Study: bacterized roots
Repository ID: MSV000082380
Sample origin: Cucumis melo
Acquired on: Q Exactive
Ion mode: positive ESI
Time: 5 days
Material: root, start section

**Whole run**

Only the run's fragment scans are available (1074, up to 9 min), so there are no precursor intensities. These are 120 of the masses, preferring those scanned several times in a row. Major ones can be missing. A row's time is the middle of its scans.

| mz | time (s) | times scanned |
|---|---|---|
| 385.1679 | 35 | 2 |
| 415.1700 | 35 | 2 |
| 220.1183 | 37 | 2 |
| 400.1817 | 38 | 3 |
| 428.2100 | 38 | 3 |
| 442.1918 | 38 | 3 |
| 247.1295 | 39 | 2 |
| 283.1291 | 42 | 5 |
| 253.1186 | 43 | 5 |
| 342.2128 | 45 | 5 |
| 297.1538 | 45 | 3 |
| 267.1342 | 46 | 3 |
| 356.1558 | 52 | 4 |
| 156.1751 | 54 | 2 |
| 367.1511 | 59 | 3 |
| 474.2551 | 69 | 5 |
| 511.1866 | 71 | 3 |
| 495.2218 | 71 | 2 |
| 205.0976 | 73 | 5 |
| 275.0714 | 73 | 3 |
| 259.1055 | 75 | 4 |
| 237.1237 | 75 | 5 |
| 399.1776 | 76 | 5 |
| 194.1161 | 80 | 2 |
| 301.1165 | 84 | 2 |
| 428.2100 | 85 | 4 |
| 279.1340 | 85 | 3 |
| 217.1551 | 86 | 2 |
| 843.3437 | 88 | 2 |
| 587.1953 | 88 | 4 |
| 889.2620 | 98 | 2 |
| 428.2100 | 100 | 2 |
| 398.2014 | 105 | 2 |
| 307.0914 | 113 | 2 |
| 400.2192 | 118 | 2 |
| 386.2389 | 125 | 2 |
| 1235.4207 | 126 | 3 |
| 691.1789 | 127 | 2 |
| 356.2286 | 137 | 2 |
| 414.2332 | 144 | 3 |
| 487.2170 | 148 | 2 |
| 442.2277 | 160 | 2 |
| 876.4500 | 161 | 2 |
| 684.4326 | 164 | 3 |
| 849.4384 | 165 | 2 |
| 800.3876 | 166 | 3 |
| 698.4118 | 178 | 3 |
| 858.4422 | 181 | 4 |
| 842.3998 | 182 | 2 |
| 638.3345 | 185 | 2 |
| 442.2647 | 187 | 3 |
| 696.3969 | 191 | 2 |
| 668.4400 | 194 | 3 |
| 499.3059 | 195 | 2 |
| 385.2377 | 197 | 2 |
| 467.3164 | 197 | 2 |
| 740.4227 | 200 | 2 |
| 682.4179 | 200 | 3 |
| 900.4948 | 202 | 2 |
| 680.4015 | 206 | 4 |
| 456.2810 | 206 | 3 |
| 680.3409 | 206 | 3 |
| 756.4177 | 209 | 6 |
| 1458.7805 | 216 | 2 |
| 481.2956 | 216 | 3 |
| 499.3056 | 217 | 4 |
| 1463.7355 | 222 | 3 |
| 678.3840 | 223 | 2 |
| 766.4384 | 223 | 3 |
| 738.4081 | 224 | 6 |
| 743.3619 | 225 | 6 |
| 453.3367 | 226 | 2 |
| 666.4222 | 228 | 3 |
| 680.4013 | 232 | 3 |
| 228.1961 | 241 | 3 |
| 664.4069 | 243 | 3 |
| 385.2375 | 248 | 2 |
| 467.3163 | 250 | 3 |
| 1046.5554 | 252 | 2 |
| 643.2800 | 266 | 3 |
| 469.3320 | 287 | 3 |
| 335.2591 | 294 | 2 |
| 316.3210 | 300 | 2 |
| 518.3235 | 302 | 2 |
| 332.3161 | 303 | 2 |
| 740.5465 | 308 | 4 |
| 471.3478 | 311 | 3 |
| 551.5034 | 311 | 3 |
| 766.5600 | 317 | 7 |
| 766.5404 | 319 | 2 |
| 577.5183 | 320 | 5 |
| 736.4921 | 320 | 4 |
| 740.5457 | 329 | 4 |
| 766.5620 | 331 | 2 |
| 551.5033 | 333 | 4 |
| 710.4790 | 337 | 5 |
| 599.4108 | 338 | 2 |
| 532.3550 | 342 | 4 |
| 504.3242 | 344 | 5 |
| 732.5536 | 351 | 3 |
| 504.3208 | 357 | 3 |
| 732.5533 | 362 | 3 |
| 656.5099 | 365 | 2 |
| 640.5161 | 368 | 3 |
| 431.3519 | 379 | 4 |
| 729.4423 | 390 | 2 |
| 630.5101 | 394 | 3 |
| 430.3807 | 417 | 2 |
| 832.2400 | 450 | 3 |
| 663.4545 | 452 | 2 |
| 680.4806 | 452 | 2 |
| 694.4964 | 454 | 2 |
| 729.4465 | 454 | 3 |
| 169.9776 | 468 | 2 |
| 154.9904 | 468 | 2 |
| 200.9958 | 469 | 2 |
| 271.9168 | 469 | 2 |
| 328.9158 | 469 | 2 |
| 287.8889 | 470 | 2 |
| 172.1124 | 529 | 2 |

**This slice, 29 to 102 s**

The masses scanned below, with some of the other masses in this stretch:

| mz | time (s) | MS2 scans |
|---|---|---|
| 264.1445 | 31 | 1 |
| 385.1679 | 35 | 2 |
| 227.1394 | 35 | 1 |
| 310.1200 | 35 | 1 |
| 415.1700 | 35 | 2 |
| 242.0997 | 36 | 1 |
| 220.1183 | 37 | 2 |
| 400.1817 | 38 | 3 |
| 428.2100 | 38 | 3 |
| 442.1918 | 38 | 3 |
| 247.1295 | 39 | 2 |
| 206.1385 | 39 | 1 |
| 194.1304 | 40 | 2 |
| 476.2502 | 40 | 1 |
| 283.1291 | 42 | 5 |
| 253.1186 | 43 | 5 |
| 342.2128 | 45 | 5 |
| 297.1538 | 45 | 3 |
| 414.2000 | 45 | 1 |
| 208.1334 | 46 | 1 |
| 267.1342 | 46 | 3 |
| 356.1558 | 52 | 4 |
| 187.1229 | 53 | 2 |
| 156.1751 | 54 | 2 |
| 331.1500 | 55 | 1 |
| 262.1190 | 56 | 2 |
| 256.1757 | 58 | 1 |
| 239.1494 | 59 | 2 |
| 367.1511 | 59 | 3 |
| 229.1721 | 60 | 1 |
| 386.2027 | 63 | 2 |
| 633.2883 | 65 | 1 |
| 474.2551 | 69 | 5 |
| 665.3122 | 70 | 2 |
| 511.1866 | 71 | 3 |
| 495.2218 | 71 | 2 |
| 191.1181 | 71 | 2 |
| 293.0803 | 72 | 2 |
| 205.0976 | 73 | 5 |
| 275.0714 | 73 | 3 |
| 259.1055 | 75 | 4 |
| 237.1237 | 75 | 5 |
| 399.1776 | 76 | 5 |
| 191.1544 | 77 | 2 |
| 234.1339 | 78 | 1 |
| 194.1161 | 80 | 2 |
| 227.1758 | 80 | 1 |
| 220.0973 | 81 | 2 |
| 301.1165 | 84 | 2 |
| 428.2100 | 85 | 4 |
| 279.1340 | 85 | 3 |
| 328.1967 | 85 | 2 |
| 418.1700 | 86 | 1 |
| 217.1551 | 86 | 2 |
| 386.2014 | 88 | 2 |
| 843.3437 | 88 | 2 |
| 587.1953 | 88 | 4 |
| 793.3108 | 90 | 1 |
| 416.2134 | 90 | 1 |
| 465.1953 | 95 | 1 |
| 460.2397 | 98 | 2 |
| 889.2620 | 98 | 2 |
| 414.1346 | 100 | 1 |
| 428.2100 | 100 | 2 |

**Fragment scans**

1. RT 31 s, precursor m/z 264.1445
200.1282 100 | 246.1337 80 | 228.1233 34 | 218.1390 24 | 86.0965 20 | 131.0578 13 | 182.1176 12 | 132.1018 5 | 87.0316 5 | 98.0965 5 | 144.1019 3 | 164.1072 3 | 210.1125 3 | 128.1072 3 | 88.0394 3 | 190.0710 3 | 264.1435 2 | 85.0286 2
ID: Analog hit: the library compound | CC(C)CC(NC(C=O)C(O)C(O)C(O)CO)C(=O)O | [M+H]+ | delta -30.0106 | -CH2O. So [M+H]+ of C11H21NO6. The link is tentative.
Annotated peaks:
  m/z 264.1435 C11H22NO6+ (precursor)
  m/z 246.1337 C11H20NO5+
  m/z 228.1233 C11H18NO4+
  m/z 218.1390 C10H20NO4+
  m/z 210.1125 C11H16NO3+
  m/z 200.1282 C10H18NO3+
  m/z 190.0710 C7H12NO5+
  m/z 182.1176 C10H16NO2+
  m/z 164.1072 C10H14NO+
  m/z 144.1019 C7H14NO2+
  m/z 132.1018 C6H14NO2+
  m/z 128.1072 C7H14NO+
  m/z 98.0965 C6H12N+
  m/z 88.0394 C3H6NO2+
  m/z 86.0965 C5H12N+
  m/z 85.0286 C4H5O2+

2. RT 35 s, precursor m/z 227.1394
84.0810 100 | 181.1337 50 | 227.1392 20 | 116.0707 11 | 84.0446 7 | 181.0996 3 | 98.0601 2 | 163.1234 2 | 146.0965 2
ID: Level 3: related to the [M+H]+ ion of gamma-L-Glutamyl-L-pipecolic acid, NC(CCC(=O)N1CCCCC1C(=O)O)C(=O)O, with -O2 (-31.9898 Da). Ion C11H19N2O3+, neutral C11H18N2O3. Treat the relationship as a lead only.
Annotated peaks:
  m/z 227.1392 C11H19N2O3+ (precursor)
  m/z 181.1337 C10H17N2O+
  m/z 163.1234 C10H15N2+
  m/z 116.0707 C5H10NO2+
  m/z 98.0601 C5H8NO+
  m/z 84.0810 C5H10N+
  m/z 84.0446 C4H6NO+

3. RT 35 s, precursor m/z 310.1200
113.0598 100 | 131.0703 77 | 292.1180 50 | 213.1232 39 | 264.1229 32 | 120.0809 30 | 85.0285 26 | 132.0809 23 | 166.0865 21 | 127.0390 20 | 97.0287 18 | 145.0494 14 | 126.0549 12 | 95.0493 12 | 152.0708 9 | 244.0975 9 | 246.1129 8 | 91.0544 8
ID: Small ions: 152.0708 C8H10NO2+, 132.0809 C9H10N+, 120.0809 C8H10N+, 113.0598 C6H9O2+, 97.0287 C5H5O2+, 95.0493 C6H7O+, 91.0544 C7H7+, 85.0285 C4H5O2+.

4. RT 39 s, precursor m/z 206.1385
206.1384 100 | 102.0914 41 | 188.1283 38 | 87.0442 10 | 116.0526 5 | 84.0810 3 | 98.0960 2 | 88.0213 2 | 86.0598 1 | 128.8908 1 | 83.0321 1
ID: C9H20NO4+; most likely C9H19NO4 as [M+H]+. No structure assigned.
Annotated peaks:
  m/z 206.1384 C9H20NO4+ (precursor)
  m/z 188.1283 C9H18NO3+
  m/z 102.0914 C5H12NO+
  m/z 98.0960 C6H12N+
  m/z 87.0442 C4H7O2+
  m/z 84.0810 C5H10N+

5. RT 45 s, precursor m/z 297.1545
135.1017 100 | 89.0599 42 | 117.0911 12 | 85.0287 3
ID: Tentative composition C12H25O8+.
Annotated peaks:
  m/z 135.1017 C6H15O3+
  m/z 117.0911 C6H13O2+
  m/z 89.0599 C4H9O2+

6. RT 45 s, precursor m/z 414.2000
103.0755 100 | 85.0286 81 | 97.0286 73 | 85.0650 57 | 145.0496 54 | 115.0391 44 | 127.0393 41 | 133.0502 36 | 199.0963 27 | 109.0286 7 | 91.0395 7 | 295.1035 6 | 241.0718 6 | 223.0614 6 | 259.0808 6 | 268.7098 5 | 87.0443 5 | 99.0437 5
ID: C16H32NO11+; most likely C16H28O11 as [M+NH4]+. No structure assigned.
Annotated peaks:
  m/z 295.1035 C11H19O9+
  m/z 223.0614 C11H11O5+
  m/z 199.0963 C10H15O4+
  m/z 145.0496 C6H9O4+
  m/z 133.0502 C5H9O4+
  m/z 127.0393 C6H7O3+
  m/z 115.0391 C5H7O3+
  m/z 109.0286 C6H5O2+
  m/z 103.0755 C5H11O2+
  m/z 99.0437 C5H7O2+
  m/z 97.0286 C5H5O2+
  m/z 91.0395 C3H7O3+
  m/z 87.0443 C4H7O2+
  m/z 85.0650 C5H9O+
  m/z 85.0286 C4H5O2+
Possible structures for C16H28O11 [M+NH4]+ (probability):
  CC(=O)CC(C)OC1OC(COC2OCC(O)C(O)C2O)C(O)C(O)C1O (in silico) 0.13
  CCC(C)C(=O)OC1OC(COC2OCC(O)C(O)C2O)C(O)C(O)C1O 0.05
  something else 0.82

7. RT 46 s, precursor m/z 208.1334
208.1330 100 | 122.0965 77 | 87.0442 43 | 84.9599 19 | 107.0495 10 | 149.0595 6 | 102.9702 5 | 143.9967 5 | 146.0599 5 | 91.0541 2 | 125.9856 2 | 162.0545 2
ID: The ion is C12H18NO2+.
Annotated peaks:
  m/z 208.1330 C12H18NO2+ (precursor)
  m/z 149.0595 C9H9O2+
  m/z 146.0599 C9H8NO+
  m/z 122.0965 C8H12N+
  m/z 107.0495 C7H7O+
  m/z 87.0442 C4H7O2+

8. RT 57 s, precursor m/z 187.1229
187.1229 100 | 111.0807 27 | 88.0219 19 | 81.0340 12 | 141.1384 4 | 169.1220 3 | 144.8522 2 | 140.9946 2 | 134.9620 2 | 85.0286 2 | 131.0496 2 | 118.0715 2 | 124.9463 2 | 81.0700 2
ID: Small ions: 81.0700 C6H9+.

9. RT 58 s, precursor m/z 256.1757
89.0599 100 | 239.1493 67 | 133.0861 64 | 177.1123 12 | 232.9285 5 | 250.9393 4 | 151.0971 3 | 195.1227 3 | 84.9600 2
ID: Best structure, with high confidence: pentaethylene glycol, OCCOCCOCCOCCOCCO (C10H22O6, [M+NH4]+).
Annotated peaks:
  m/z 239.1493 C10H23O6+
  m/z 177.1123 C8H17O4+ from *CCOCCOCCOCCO
  m/z 133.0861 C6H13O3+ from *CCOCCOCCO
  m/z 89.0599 C4H9O2+ from *CCOCCO
Possible structures for C10H22O6 [M+NH4]+ (probability):
  pentaethylene glycol, OCCOCCOCCOCCOCCO 0.91
  something else 0.09

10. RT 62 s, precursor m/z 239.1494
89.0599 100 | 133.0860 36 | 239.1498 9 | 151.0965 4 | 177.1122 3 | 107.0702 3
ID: Appears at about the same time as scan 9, and the two masses fit one molecule, C10H22O6, as [M+NH4]+ there and [M+H]+ here. The ion is then C10H23O6+.
Annotated peaks:
  m/z 239.1498 C10H23O6+ (precursor)
  m/z 133.0860 C6H13O3+
  m/z 89.0599 C4H9O2+

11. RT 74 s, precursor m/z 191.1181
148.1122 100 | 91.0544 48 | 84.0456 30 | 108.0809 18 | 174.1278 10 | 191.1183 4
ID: C11H15N2O+; most likely C11H14N2O as [M+H]+. No structure assigned.
Annotated peaks:
  m/z 191.1183 C11H15N2O+ (precursor)
  m/z 148.1122 C10H14N+
  m/z 108.0809 C7H10N+
  m/z 91.0544 C7H7+

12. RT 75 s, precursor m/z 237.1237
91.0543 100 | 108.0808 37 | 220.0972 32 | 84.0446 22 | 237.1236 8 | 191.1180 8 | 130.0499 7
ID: The ion is C12H17N2O3+.
Annotated peaks:
  m/z 237.1236 C12H17N2O3+ (precursor)
  m/z 220.0972 C12H14NO3+
  m/z 191.1180 C11H15N2O+
  m/z 130.0499 C5H8NO3+
  m/z 108.0808 C7H10N+
  m/z 91.0543 C7H7+
  m/z 84.0446 C4H6NO+

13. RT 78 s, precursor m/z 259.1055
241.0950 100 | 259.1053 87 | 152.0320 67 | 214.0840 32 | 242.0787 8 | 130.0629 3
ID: C12H16N2NaO3+; most likely C12H16N2O3 as [M+Na]+. No structure assigned.
Annotated peaks:
  m/z 259.1053 C12H16N2NaO3+ (precursor)
  m/z 242.0787 C12H13NNaO3+
  m/z 241.0950 C12H14N2NaO2+
  m/z 214.0840 C11H13NNaO2+
  m/z 152.0320 C5H7NNaO3+
Possible structures for C12H16N2O3 [M+Na]+ (probability):
  2-amino-5-(benzylamino)-5-oxopentanoic acid, NC(CCC(=O)NCc1ccccc1)C(=O)O (in silico) 0.13
  2-amino-5-(4-methylanilino)-5-oxopentanoic acid, Cc1ccc(NC(=O)CCC(N)C(=O)O)cc1 0.12
  something else 0.75

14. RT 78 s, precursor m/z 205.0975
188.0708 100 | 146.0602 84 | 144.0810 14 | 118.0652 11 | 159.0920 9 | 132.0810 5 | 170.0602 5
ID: [M+H]+, C11H12N2O2, NC(Cc1c[nH]c2ccccc12)C(=O)O, Tryptophan [level 2] The isomer O=C(O)CNCc1c[nH]c2ccccc12 fits about as well.
Annotated peaks:
  m/z 188.0708 C11H10NO2+
  m/z 170.0602 C11H8NO+
  m/z 159.0920 C10H11N2+
  m/z 146.0602 C9H8NO+
  m/z 144.0810 C10H10N+
  m/z 132.0810 C9H10N+
  m/z 118.0652 C8H8N+

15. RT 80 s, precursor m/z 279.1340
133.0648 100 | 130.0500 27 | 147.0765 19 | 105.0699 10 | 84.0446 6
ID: C14H19N2O4+; most likely C14H18N2O4 as [M+H]+. No structure assigned.
Annotated peaks:
  m/z 147.0765 C5H11N2O3+
  m/z 133.0648 C9H9O+
  m/z 130.0500 C5H8NO3+
  m/z 105.0699 C8H9+
  m/z 84.0446 C4H6NO+
Possible structures for C14H18N2O4 [M+H]+ (probability):
  NC(=O)CCC(NCC=Cc1ccc(O)cc1)C(=O)O (in silico) 0.08
  NC(CCC(=O)NC1CCOc2ccccc21)C(=O)O (in silico) 0.05
  something else 0.87

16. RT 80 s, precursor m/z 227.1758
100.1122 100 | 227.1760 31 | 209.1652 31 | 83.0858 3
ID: Tentatively 1,8-diazacyclotetradecane-2,7-dione, O=C1CCCCC(=O)NCCCCCCN1 (C12H22N2O2, [M+H]+).
Annotated peaks:
  m/z 227.1760 C12H23N2O2+ (precursor)
  m/z 209.1652 C12H21N2O+
  m/z 100.1122 C6H14N+
Possible structures for C12H22N2O2 [M+H]+ (probability):
  1,8-diazacyclotetradecane-2,7-dione, O=C1CCCCC(=O)NCCCCCCN1 0.65
  something else 0.35

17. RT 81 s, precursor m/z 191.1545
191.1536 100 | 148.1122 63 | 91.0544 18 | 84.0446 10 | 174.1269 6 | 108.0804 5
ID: Tentative composition C12H19N2+.
Annotated peaks:
  m/z 191.1536 C12H19N2+ (precursor)
  m/z 174.1269 C12H16N+
  m/z 148.1122 C10H14N+
  m/z 108.0804 C7H10N+
  m/z 91.0544 C7H7+

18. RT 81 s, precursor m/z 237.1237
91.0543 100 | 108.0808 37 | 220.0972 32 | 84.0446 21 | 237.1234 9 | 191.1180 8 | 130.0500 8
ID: Comes out with scan 13, and together they fit one molecule, C12H16N2O3, as [M+Na]+ there and [M+H]+ here. That would make the ion C12H17N2O3+.
Annotated peaks:
  m/z 237.1234 C12H17N2O3+ (precursor)
  m/z 220.0972 C12H14NO3+
  m/z 191.1180 C11H15N2O+
  m/z 130.0500 C5H8NO3+
  m/z 108.0808 C7H10N+
  m/z 91.0543 C7H7+
  m/z 84.0446 C4H6NO+
Possible structures for C12H16N2O3 [M+H]+ (probability):
  2-amino-5-(benzylamino)-5-oxopentanoic acid, NC(CCC(=O)NCc1ccccc1)C(=O)O (in silico) 0.22
  something else 0.78

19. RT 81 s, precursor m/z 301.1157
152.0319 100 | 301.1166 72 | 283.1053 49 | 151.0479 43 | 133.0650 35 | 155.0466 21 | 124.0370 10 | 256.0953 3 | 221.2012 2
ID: Appears at about the same time as scan 15, and together they fit one molecule, C14H18N2O4, as [M+H]+ there and [M+Na]+ here. So this ion is probably C14H18N2NaO4+.
Annotated peaks:
  m/z 301.1166 C14H18N2NaO4+ (precursor)
  m/z 283.1053 C14H16N2NaO3+
  m/z 155.0466 C9H8NaO+
  m/z 152.0319 C5H7NNaO3+
  m/z 151.0479 C5H8N2NaO2+
  m/z 133.0650 C9H9O+
  m/z 124.0370 C4H7NNaO2+
Possible structures for C14H18N2O4 [M+Na]+ (probability):
  NC(=O)CCC(NCC=Cc1ccc(O)cc1)C(=O)O (in silico) 0.09
  NC(CCC(=O)NC1c2ccccc2CC1O)C(=O)O (in silico) 0.04
  something else 0.87

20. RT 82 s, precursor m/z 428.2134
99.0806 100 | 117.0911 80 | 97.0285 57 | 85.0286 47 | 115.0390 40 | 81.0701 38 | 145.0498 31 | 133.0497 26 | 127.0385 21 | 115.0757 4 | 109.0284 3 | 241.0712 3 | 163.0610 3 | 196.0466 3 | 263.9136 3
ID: C17H34NO11+; most likely C17H30O11 as [M+NH4]+. No structure assigned.
Annotated peaks:
  m/z 145.0498 C6H9O4+
  m/z 133.0497 C5H9O4+
  m/z 127.0385 C6H7O3+
  m/z 117.0911 C6H13O2+
  m/z 115.0390 C5H7O3+
  m/z 99.0806 C6H11O+
  m/z 97.0285 C5H5O2+
  m/z 85.0286 C4H5O2+
  m/z 81.0701 C6H9+

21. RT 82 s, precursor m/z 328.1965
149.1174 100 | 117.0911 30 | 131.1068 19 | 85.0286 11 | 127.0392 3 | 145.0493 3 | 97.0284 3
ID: The ion is C13H30NO8+.
Annotated peaks:
  m/z 149.1174 C7H17O3+
  m/z 131.1068 C7H15O2+
  m/z 117.0911 C6H13O2+
  m/z 85.0286 C4H5O2+

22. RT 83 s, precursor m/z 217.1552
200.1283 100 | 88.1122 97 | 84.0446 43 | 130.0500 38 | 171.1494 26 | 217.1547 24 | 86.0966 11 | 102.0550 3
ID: C10H21N2O3+; most likely C10H20N2O3 as [M+H]+. No structure assigned.
Annotated peaks:
  m/z 217.1547 C10H21N2O3+ (precursor)
  m/z 200.1283 C10H18NO3+
  m/z 171.1494 C9H19N2O+
  m/z 130.0500 C5H8NO3+
  m/z 88.1122 C5H14N+
  m/z 86.0966 C5H12N+
  m/z 84.0446 C4H6NO+
Possible structures for C10H20N2O3 [M+H]+ (probability):
  2-amino-5-oxo-5-(pentylamino)pentanoic acid, CCCCCNC(=O)CCC(N)C(=O)O 0.17
  CC(C)CCNC(=O)CCC(N)C(=O)O (in silico) 0.08
  2-amino-5-(2-methylbutylamino)-5-oxopentanoic acid, CCC(C)CNC(=O)CCC(N)C(=O)O (in silico) 0.05
  something else 0.70

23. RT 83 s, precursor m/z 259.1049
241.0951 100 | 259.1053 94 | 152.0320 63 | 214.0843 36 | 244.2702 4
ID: C12H16N2NaO3+; most likely C12H16N2O3 as [M+Na]+. No structure assigned.
Annotated peaks:
  m/z 259.1053 C12H16N2NaO3+ (precursor)
  m/z 241.0951 C12H14N2NaO2+
  m/z 214.0843 C11H13NNaO2+
  m/z 152.0320 C5H7NNaO3+
Possible structures for C12H16N2O3 [M+Na]+ (probability):
  2-amino-5-(benzylamino)-5-oxopentanoic acid, NC(CCC(=O)NCc1ccccc1)C(=O)O (in silico) 0.13
  2-amino-5-(4-methylanilino)-5-oxopentanoic acid, Cc1ccc(NC(=O)CCC(N)C(=O)O)cc1 0.12
  something else 0.75

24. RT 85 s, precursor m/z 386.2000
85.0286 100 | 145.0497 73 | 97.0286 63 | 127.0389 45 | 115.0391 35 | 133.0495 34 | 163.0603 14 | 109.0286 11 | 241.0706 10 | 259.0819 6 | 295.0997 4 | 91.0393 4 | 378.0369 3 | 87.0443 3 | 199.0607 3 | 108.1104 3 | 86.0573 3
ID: C15H32NO10+; most likely C15H28O10 as [M+NH4]+. No structure assigned.
Annotated peaks:
  m/z 163.0603 C6H11O5+
  m/z 145.0497 C6H9O4+
  m/z 133.0495 C5H9O4+
  m/z 127.0389 C6H7O3+
  m/z 115.0391 C5H7O3+
  m/z 109.0286 C6H5O2+
  m/z 97.0286 C5H5O2+
  m/z 85.0286 C4H5O2+
Possible structures for C15H28O10 [M+NH4]+ (probability):
  CCCCOC1OC(COC2OCC(O)C(O)C2O)C(O)C(O)C1O (in silico) 0.07
  CCC(C)OC1OC(COC2OCC(O)C(O)C2O)C(O)C(O)C1O (in silico) 0.05
  CC(C)COC1OC(COC2OCC(O)C(O)C2O)C(O)C(O)C1O (in silico) 0.04
  something else 0.84

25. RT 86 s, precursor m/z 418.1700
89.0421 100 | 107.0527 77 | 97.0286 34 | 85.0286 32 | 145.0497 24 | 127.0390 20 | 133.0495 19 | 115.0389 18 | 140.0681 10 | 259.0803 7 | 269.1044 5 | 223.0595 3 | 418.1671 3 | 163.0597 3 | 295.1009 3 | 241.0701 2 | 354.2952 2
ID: Ranked ion formulas (unconfirmed): C22H28NO5S+, score 0.23. Small ions: 115.0389 C5H7O3+, 97.0286 C5H5O2+, 85.0286 C4H5O2+.

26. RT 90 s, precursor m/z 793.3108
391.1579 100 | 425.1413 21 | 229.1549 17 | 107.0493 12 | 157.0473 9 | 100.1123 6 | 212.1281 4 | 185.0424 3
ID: Small ions: 107.0493 C7H7O+, 100.1123 C6H14N+.

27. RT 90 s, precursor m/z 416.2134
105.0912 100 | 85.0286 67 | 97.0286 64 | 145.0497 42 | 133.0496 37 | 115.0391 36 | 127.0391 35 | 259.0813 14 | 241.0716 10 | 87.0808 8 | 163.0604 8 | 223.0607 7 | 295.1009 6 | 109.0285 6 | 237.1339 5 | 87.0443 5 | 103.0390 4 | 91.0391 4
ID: C16H34NO11+; most likely C16H30O11 as [M+NH4]+. No structure assigned. Likely class: Fatty Acyls.
Annotated peaks:
  m/z 237.1339 C10H21O6+
  m/z 223.0607 C11H11O5+
  m/z 163.0604 C6H11O5+
  m/z 145.0497 C6H9O4+
  m/z 133.0496 C5H9O4+
  m/z 127.0391 C6H7O3+
  m/z 115.0391 C5H7O3+
  m/z 109.0285 C6H5O2+
  m/z 105.0912 C5H13O2+
  m/z 97.0286 C5H5O2+
  m/z 87.0808 C5H11O+
  m/z 87.0443 C4H7O2+
  m/z 85.0286 C4H5O2+

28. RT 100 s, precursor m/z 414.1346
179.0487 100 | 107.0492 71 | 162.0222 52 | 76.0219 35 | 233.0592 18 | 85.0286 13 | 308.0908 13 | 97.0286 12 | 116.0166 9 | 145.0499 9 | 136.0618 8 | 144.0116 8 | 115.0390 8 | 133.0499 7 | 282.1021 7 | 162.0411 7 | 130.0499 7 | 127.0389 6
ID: C17H24N3O7S+; most likely C17H23N3O7S as [M+H]+. No structure assigned.
Annotated peaks:
  m/z 308.0908 C10H18N3O6S+
  m/z 282.1021 C10H20NO6S+
  m/z 162.0222 C5H8NO3S+
  m/z 145.0499 C6H9O4+
  m/z 144.0116 C5H6NO2S+
  m/z 133.0499 C5H9O4+
  m/z 130.0499 C5H8NO3+
  m/z 127.0389 C6H7O3+
  m/z 116.0166 C4H6NOS+
  m/z 115.0390 C5H7O3+
  m/z 107.0492 C7H7O+
  m/z 97.0286 C5H5O2+
  m/z 85.0286 C4H5O2+
  m/z 76.0219 C2H6NS+

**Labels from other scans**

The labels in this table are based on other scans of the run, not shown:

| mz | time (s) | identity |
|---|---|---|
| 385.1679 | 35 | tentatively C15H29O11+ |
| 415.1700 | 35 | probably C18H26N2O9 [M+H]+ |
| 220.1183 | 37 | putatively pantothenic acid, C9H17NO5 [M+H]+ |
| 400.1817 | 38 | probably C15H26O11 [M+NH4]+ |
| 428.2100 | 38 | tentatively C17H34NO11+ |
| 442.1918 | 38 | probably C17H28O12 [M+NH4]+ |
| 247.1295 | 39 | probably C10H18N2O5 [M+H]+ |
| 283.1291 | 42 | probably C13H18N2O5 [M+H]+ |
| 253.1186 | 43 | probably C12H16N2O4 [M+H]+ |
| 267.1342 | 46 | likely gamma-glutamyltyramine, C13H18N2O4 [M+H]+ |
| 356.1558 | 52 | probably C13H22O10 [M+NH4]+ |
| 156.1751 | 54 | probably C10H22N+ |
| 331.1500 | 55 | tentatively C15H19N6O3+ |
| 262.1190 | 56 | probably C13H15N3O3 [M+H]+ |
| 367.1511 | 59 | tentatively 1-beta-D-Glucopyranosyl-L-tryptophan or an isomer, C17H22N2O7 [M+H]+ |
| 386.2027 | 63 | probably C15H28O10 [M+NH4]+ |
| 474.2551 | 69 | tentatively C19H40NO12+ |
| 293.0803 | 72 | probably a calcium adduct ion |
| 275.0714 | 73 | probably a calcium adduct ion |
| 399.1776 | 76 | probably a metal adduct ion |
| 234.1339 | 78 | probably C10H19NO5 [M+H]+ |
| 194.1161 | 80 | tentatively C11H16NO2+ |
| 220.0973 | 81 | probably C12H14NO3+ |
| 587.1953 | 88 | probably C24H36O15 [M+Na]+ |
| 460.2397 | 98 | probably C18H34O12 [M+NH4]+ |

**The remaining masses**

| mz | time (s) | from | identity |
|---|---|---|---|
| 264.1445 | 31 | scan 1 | probably C11H21NO6 [M+H]+ |
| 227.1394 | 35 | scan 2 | probably C11H18N2O3 [M+H]+ |
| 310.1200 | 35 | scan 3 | unknown |
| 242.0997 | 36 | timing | probably [M+Na]+ of the molecule that gives 220.1183 (putatively pantothenic acid) |
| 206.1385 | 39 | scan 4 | probably C9H19NO4 [M+H]+ |
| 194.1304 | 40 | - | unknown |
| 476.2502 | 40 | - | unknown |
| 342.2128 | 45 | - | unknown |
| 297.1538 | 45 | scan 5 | tentatively C12H25O8+ |
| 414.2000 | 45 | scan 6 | probably C16H28O11 [M+NH4]+ |
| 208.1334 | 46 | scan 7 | C12H18NO2+ |
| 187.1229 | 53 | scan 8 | unknown |
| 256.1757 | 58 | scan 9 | pentaethylene glycol, C10H22O6 [M+NH4]+, usually a lab contaminant |
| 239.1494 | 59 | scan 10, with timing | probably [M+H]+ of the molecule that gives 256.1757 (pentaethylene glycol), usually a lab contaminant |
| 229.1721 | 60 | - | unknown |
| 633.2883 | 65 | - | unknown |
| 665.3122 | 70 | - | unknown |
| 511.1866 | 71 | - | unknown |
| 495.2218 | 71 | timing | probably [2M+Na]+ of the molecule that gives 237.1237 (C12H16N2O3) |
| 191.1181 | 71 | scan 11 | probably C11H14N2O [M+H]+ |
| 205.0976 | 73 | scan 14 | putatively Tryptophan or an isomer, C11H12N2O2 [M+H]+ |
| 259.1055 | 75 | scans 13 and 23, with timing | probably [M+Na]+ of the molecule that gives 237.1237 (C12H16N2O3) |
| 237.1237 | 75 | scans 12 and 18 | probably C12H16N2O3 [M+H]+ |
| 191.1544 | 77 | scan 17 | tentatively C12H19N2+ |
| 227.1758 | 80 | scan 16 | tentatively 1,8-diazacyclotetradecane-2,7-dione, C12H22N2O2 [M+H]+, usually a lab contaminant |
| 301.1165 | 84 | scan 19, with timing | probably [M+Na]+ of the molecule that gives 279.1340 (C14H18N2O4) |
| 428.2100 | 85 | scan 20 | probably C17H30O11 [M+NH4]+ |
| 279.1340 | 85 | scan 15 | probably C14H18N2O4 [M+H]+ |
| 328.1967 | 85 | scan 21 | C13H30NO8+ |
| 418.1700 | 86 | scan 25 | unknown |
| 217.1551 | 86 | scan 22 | probably C10H20N2O3 [M+H]+ |
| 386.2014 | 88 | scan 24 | probably C15H28O10 [M+NH4]+ |
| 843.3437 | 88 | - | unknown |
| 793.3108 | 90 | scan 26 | unknown |
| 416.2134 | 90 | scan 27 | probably C16H30O11 [M+NH4]+ |
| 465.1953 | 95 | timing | probably [M+Na]+ of the molecule that gives 460.2397 (C18H34O12) |
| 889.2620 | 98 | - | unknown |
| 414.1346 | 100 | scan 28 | probably C17H23N3O7S [M+H]+ |
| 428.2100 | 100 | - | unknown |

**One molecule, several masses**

- At 37 s, 2 masses probably come from one molecule, putatively pantothenic acid (C9H17NO5): 220.1183 [M+H]+ and 242.0997 [M+Na]+.
- At 58 s, 2 masses probably come from one molecule, pentaethylene glycol (C10H22O6), usually a lab contaminant: 256.1757 [M+NH4]+ and 239.1494 [M+H]+.
- At 75 s, 3 masses probably come from one molecule, C12H16N2O3: 237.1237 [M+H]+, 259.1055 [M+Na]+ and 495.2218 [2M+Na]+.
- At 85 s, 2 masses probably come from one molecule, C14H18N2O4: 279.1340 [M+H]+ and 301.1165 [M+Na]+.
- At 98 s, 2 masses probably come from one molecule, C18H34O12: 460.2397 [M+NH4]+ and 465.1953 [M+Na]+.